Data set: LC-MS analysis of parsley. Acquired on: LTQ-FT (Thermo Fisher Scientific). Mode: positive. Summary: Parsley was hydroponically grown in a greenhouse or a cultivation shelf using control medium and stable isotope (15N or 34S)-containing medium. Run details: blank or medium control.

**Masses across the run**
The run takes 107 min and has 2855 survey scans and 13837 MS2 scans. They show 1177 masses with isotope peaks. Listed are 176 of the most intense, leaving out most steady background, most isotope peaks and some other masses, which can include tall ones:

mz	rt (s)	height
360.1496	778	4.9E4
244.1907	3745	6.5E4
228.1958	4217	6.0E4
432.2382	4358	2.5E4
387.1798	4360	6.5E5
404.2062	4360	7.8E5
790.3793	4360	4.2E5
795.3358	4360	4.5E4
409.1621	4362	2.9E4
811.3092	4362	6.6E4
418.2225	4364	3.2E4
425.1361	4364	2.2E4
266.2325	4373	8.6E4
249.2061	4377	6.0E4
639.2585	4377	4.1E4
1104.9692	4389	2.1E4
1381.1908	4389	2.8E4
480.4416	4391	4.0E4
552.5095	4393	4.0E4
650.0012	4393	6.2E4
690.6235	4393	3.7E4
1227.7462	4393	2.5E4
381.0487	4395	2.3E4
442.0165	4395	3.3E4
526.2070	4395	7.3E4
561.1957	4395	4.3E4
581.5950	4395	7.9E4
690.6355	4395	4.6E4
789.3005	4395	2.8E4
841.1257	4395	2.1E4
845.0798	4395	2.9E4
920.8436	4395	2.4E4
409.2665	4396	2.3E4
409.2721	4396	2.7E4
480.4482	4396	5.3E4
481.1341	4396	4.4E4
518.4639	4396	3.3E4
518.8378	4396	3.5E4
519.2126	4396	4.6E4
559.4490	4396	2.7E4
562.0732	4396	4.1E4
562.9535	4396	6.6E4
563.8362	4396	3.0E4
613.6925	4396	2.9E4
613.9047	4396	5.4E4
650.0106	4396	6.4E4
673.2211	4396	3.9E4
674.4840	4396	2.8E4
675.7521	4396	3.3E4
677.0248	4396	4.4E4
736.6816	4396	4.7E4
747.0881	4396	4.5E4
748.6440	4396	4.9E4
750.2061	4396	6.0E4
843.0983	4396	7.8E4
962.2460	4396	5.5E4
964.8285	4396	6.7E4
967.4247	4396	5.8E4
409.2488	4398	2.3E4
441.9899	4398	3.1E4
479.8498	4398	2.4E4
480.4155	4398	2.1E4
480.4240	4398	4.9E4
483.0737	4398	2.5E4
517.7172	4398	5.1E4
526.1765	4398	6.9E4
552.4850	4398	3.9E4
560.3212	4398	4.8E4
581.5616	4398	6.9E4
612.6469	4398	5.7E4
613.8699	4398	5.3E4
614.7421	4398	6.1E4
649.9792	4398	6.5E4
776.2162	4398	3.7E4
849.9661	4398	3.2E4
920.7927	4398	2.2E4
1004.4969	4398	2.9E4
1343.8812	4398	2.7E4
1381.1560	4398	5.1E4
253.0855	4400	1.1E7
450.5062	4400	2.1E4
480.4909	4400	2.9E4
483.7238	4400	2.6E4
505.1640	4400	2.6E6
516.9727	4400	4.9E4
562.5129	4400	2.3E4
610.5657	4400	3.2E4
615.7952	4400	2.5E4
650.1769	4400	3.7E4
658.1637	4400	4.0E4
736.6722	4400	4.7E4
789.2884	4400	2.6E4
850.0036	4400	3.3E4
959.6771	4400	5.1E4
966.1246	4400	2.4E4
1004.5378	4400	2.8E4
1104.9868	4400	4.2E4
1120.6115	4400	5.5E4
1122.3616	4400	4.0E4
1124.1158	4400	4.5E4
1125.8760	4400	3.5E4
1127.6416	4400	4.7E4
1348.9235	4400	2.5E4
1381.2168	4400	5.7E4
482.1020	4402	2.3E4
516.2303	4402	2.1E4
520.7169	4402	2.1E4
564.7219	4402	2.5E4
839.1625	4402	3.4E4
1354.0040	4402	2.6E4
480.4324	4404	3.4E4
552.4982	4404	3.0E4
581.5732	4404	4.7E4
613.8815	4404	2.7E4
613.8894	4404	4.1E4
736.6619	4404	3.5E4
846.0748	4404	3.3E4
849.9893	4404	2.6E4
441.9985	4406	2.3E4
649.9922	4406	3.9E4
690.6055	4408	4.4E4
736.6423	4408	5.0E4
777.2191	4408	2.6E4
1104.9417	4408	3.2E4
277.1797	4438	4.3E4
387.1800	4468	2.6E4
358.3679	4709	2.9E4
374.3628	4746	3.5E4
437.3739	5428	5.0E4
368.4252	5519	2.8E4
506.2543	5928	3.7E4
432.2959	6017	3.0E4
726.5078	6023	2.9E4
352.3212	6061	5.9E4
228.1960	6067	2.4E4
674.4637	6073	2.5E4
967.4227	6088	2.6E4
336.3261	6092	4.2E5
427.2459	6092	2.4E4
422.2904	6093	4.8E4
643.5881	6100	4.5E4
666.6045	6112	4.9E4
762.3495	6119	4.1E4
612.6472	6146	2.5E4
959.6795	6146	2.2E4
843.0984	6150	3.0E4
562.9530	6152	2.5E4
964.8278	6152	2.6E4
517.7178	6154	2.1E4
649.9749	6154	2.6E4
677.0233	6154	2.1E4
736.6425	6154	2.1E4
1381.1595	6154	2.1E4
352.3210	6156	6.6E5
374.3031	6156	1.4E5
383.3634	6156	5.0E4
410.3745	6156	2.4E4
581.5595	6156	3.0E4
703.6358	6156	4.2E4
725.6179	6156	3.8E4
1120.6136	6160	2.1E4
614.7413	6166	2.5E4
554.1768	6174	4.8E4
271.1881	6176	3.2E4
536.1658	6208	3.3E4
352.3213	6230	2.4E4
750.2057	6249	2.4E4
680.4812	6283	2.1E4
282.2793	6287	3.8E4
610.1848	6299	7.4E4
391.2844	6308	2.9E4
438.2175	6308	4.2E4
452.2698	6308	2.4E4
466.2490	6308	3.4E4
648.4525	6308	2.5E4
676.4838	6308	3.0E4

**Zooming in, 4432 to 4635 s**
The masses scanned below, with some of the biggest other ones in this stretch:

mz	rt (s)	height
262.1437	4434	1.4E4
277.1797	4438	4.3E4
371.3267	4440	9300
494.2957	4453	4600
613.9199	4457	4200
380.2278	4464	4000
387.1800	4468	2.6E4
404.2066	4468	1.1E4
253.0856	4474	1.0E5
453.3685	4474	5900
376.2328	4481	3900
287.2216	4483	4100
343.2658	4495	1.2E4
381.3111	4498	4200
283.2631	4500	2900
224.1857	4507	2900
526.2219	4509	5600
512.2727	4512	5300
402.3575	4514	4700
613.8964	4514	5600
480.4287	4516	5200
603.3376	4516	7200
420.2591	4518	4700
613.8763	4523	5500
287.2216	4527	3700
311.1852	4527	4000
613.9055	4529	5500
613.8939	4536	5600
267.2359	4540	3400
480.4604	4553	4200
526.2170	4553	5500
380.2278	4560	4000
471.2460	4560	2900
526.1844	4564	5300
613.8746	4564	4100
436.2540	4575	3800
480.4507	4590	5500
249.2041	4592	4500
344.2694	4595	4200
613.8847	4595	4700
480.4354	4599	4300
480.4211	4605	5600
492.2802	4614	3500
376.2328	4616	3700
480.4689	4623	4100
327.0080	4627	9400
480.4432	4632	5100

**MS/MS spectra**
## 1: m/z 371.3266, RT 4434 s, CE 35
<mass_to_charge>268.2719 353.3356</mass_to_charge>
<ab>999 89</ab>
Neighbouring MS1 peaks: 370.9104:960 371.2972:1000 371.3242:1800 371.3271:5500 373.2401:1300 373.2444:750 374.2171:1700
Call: The ion is C21H43N2O3+. This scan alone may not settle the call.

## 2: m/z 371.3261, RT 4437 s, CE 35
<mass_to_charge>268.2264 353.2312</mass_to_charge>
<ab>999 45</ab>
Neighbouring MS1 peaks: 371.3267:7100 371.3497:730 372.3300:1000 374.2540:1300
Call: Tentative composition C21H43N2O3+. Estimated probability 0.66.
Peaks:
m/z 268.2264 C16H30NO2+ loss of C5H13NO

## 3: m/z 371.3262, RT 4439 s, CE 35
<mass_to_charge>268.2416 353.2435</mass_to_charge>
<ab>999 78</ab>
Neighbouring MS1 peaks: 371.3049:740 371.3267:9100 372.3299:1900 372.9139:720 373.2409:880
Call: The ion is C21H43N2O3+. This scan alone may not settle the call.

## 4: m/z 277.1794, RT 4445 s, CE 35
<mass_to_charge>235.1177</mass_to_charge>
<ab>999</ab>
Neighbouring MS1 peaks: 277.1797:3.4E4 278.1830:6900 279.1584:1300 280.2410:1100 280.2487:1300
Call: Tentative composition C17H25O3+. This scan alone may not settle the call. Much of the strong signal is not assigned to this ion.

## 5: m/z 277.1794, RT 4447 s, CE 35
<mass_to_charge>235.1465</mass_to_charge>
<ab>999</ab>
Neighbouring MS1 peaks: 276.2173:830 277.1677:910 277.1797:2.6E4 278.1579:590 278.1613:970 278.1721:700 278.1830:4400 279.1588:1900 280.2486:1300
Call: Tentative composition C17H25O3+. This scan alone may not settle the call. Much of the strong signal is not assigned to this ion.

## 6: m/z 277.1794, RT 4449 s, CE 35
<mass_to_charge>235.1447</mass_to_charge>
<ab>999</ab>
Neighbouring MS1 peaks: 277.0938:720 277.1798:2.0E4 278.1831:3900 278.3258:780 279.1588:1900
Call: Tentative composition C17H25O3+. This scan alone may not settle the call. Much of the strong signal is not assigned to this ion.

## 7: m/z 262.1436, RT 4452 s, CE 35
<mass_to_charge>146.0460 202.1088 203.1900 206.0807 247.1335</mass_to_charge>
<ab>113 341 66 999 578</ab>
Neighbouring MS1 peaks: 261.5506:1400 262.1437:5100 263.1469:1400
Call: Tentative composition C15H20NO3+.

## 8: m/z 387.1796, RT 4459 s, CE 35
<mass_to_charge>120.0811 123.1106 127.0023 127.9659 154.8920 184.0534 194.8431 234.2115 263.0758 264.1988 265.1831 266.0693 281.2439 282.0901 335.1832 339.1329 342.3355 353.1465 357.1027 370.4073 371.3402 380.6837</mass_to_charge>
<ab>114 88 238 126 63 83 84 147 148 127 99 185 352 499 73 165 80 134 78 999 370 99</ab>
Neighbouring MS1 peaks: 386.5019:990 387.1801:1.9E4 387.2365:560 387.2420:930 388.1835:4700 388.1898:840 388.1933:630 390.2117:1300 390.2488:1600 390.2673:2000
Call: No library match. No confident formula.

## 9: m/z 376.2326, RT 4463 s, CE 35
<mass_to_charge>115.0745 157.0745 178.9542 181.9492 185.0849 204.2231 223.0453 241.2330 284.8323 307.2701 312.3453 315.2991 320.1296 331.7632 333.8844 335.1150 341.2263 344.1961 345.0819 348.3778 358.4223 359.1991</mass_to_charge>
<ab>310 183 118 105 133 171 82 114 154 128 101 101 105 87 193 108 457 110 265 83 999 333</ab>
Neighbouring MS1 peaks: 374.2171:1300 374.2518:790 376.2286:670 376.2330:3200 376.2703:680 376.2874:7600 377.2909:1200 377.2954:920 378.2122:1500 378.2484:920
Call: Tentative composition C18H34NO7+. The call may need more than this one scan. Much of the strong signal is not assigned to this ion. The spectrum may be mixed.

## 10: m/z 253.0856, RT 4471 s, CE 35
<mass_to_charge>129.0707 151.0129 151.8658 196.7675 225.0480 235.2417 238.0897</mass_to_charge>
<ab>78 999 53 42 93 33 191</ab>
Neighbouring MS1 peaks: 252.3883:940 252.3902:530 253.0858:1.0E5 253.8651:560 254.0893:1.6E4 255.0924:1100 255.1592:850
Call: Tentative composition C16H13O3+. This scan alone may not settle the call. Much of the strong signal is not assigned to this ion.

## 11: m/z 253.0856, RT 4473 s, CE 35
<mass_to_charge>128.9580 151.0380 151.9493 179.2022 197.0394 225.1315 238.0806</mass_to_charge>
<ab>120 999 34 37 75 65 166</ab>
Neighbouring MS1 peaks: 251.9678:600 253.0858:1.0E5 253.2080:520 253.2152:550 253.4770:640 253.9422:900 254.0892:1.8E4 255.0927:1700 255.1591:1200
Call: Tentative composition C16H13O3+. This scan alone may not settle the call.

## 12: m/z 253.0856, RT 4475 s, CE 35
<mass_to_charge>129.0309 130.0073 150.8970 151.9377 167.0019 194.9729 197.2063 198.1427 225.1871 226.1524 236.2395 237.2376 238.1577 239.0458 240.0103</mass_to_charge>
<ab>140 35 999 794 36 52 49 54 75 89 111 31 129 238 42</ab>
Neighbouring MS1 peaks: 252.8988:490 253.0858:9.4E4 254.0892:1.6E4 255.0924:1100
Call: Tentative composition C16H13O3+. This scan alone may not settle the call.

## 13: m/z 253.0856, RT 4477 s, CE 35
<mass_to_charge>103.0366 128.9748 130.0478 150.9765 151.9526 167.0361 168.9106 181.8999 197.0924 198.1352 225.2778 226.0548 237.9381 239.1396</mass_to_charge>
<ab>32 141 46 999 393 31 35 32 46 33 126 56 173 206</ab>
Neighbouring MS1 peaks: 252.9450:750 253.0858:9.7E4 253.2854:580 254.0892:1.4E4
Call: Tentative composition C16H13O3+. This scan alone may not settle the call.

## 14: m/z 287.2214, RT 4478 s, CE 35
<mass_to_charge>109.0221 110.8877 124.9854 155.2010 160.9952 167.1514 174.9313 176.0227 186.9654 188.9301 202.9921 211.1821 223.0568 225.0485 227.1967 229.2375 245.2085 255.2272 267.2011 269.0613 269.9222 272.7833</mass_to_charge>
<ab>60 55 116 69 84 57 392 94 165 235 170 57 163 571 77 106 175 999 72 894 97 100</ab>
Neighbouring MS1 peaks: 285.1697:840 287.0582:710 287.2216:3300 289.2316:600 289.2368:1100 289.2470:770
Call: Tentative composition C16H31O4+. Much of the strong signal is not assigned to this ion.

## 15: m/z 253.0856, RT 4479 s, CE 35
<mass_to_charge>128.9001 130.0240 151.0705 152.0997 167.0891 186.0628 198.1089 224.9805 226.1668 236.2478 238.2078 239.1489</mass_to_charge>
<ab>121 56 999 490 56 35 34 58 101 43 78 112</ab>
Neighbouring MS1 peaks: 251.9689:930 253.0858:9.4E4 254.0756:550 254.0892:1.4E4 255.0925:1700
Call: Tentative composition C16H13O3+. This scan alone may not settle the call.

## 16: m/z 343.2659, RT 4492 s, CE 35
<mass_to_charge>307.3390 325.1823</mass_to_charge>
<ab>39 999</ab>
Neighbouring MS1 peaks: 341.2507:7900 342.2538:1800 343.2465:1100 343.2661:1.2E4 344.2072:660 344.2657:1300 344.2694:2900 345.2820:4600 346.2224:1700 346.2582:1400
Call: Tentative composition C20H39O2S+. This scan alone may not settle the call. Much of the strong signal is not assigned to this ion.

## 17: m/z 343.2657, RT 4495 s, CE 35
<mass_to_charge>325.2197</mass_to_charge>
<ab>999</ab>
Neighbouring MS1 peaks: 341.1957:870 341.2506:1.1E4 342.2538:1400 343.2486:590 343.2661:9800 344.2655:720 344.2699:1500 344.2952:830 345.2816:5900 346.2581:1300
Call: Tentative composition C20H39O2S+. This scan alone may not settle the call. Much of the strong signal is not assigned to this ion.

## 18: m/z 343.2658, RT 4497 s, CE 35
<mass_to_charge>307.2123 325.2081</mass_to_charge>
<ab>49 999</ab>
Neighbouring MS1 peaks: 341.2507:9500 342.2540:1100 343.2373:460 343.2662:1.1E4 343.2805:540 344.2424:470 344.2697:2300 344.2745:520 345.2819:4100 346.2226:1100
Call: Tentative composition C20H39O2S+. This scan alone may not settle the call. Much of the strong signal is not assigned to this ion.

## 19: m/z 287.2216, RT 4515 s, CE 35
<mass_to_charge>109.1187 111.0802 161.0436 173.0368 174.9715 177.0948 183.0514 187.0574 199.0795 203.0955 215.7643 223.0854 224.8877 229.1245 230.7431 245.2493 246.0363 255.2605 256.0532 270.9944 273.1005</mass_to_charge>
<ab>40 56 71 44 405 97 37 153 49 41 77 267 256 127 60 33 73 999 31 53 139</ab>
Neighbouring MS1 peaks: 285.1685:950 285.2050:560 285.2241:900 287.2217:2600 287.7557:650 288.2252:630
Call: Tentative composition C16H31O4+. Much of the strong signal is not assigned to this ion.

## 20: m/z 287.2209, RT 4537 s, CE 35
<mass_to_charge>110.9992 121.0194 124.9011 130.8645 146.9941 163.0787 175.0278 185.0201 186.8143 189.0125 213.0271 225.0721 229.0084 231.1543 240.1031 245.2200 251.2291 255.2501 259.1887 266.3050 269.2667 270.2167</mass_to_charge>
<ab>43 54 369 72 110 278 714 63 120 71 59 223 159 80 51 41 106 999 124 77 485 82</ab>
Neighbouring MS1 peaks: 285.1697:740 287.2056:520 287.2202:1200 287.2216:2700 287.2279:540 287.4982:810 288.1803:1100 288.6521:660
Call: Tentative composition C16H31O4+. This scan alone may not settle the call. Much of the strong signal is not assigned to this ion. The spectrum may be mixed.

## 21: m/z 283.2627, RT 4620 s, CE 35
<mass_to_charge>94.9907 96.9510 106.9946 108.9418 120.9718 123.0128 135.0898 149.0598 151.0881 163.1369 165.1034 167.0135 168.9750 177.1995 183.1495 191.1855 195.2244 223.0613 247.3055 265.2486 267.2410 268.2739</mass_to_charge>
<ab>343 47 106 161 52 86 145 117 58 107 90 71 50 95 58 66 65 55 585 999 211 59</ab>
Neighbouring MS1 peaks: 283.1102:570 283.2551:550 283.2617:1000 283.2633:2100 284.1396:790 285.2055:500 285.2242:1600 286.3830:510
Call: Tentative composition C18H35O2+. Much of the strong signal is not assigned to this ion. The spectrum may be mixed.

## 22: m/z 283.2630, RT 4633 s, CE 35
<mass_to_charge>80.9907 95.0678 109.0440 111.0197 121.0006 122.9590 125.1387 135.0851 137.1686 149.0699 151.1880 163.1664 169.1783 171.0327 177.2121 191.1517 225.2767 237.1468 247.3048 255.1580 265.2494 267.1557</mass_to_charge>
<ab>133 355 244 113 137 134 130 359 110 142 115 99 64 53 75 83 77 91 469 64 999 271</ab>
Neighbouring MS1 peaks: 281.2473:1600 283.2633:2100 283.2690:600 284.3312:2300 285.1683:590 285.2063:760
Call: Tentative composition C18H35O2+. Much of the strong signal is not assigned to this ion.

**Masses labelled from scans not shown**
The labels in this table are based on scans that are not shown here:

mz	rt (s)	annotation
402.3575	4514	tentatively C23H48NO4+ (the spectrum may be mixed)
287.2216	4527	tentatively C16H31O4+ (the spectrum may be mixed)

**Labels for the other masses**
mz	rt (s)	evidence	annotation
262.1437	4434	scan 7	tentatively C15H20NO3+
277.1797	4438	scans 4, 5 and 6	tentatively C17H25O3+ (the spectrum may be mixed)
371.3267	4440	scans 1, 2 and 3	probably C21H43N2O3+
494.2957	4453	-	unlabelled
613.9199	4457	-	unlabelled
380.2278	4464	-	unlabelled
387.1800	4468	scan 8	unlabelled
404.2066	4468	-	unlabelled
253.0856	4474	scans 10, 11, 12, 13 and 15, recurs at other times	tentatively C16H13O3+ (the spectrum may be mixed) (perhaps background, or a peak's tail)
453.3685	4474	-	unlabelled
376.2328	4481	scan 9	tentatively C18H34NO7+ (the spectrum may be mixed)
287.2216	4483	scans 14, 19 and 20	tentatively C16H31O4+ (the spectrum may be mixed)
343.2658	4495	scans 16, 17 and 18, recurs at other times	tentatively C20H39O2S+ (the spectrum may be mixed) (perhaps background, or a peak's tail)
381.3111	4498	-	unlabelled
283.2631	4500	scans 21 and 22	tentatively C18H35O2+ (the spectrum may be mixed)
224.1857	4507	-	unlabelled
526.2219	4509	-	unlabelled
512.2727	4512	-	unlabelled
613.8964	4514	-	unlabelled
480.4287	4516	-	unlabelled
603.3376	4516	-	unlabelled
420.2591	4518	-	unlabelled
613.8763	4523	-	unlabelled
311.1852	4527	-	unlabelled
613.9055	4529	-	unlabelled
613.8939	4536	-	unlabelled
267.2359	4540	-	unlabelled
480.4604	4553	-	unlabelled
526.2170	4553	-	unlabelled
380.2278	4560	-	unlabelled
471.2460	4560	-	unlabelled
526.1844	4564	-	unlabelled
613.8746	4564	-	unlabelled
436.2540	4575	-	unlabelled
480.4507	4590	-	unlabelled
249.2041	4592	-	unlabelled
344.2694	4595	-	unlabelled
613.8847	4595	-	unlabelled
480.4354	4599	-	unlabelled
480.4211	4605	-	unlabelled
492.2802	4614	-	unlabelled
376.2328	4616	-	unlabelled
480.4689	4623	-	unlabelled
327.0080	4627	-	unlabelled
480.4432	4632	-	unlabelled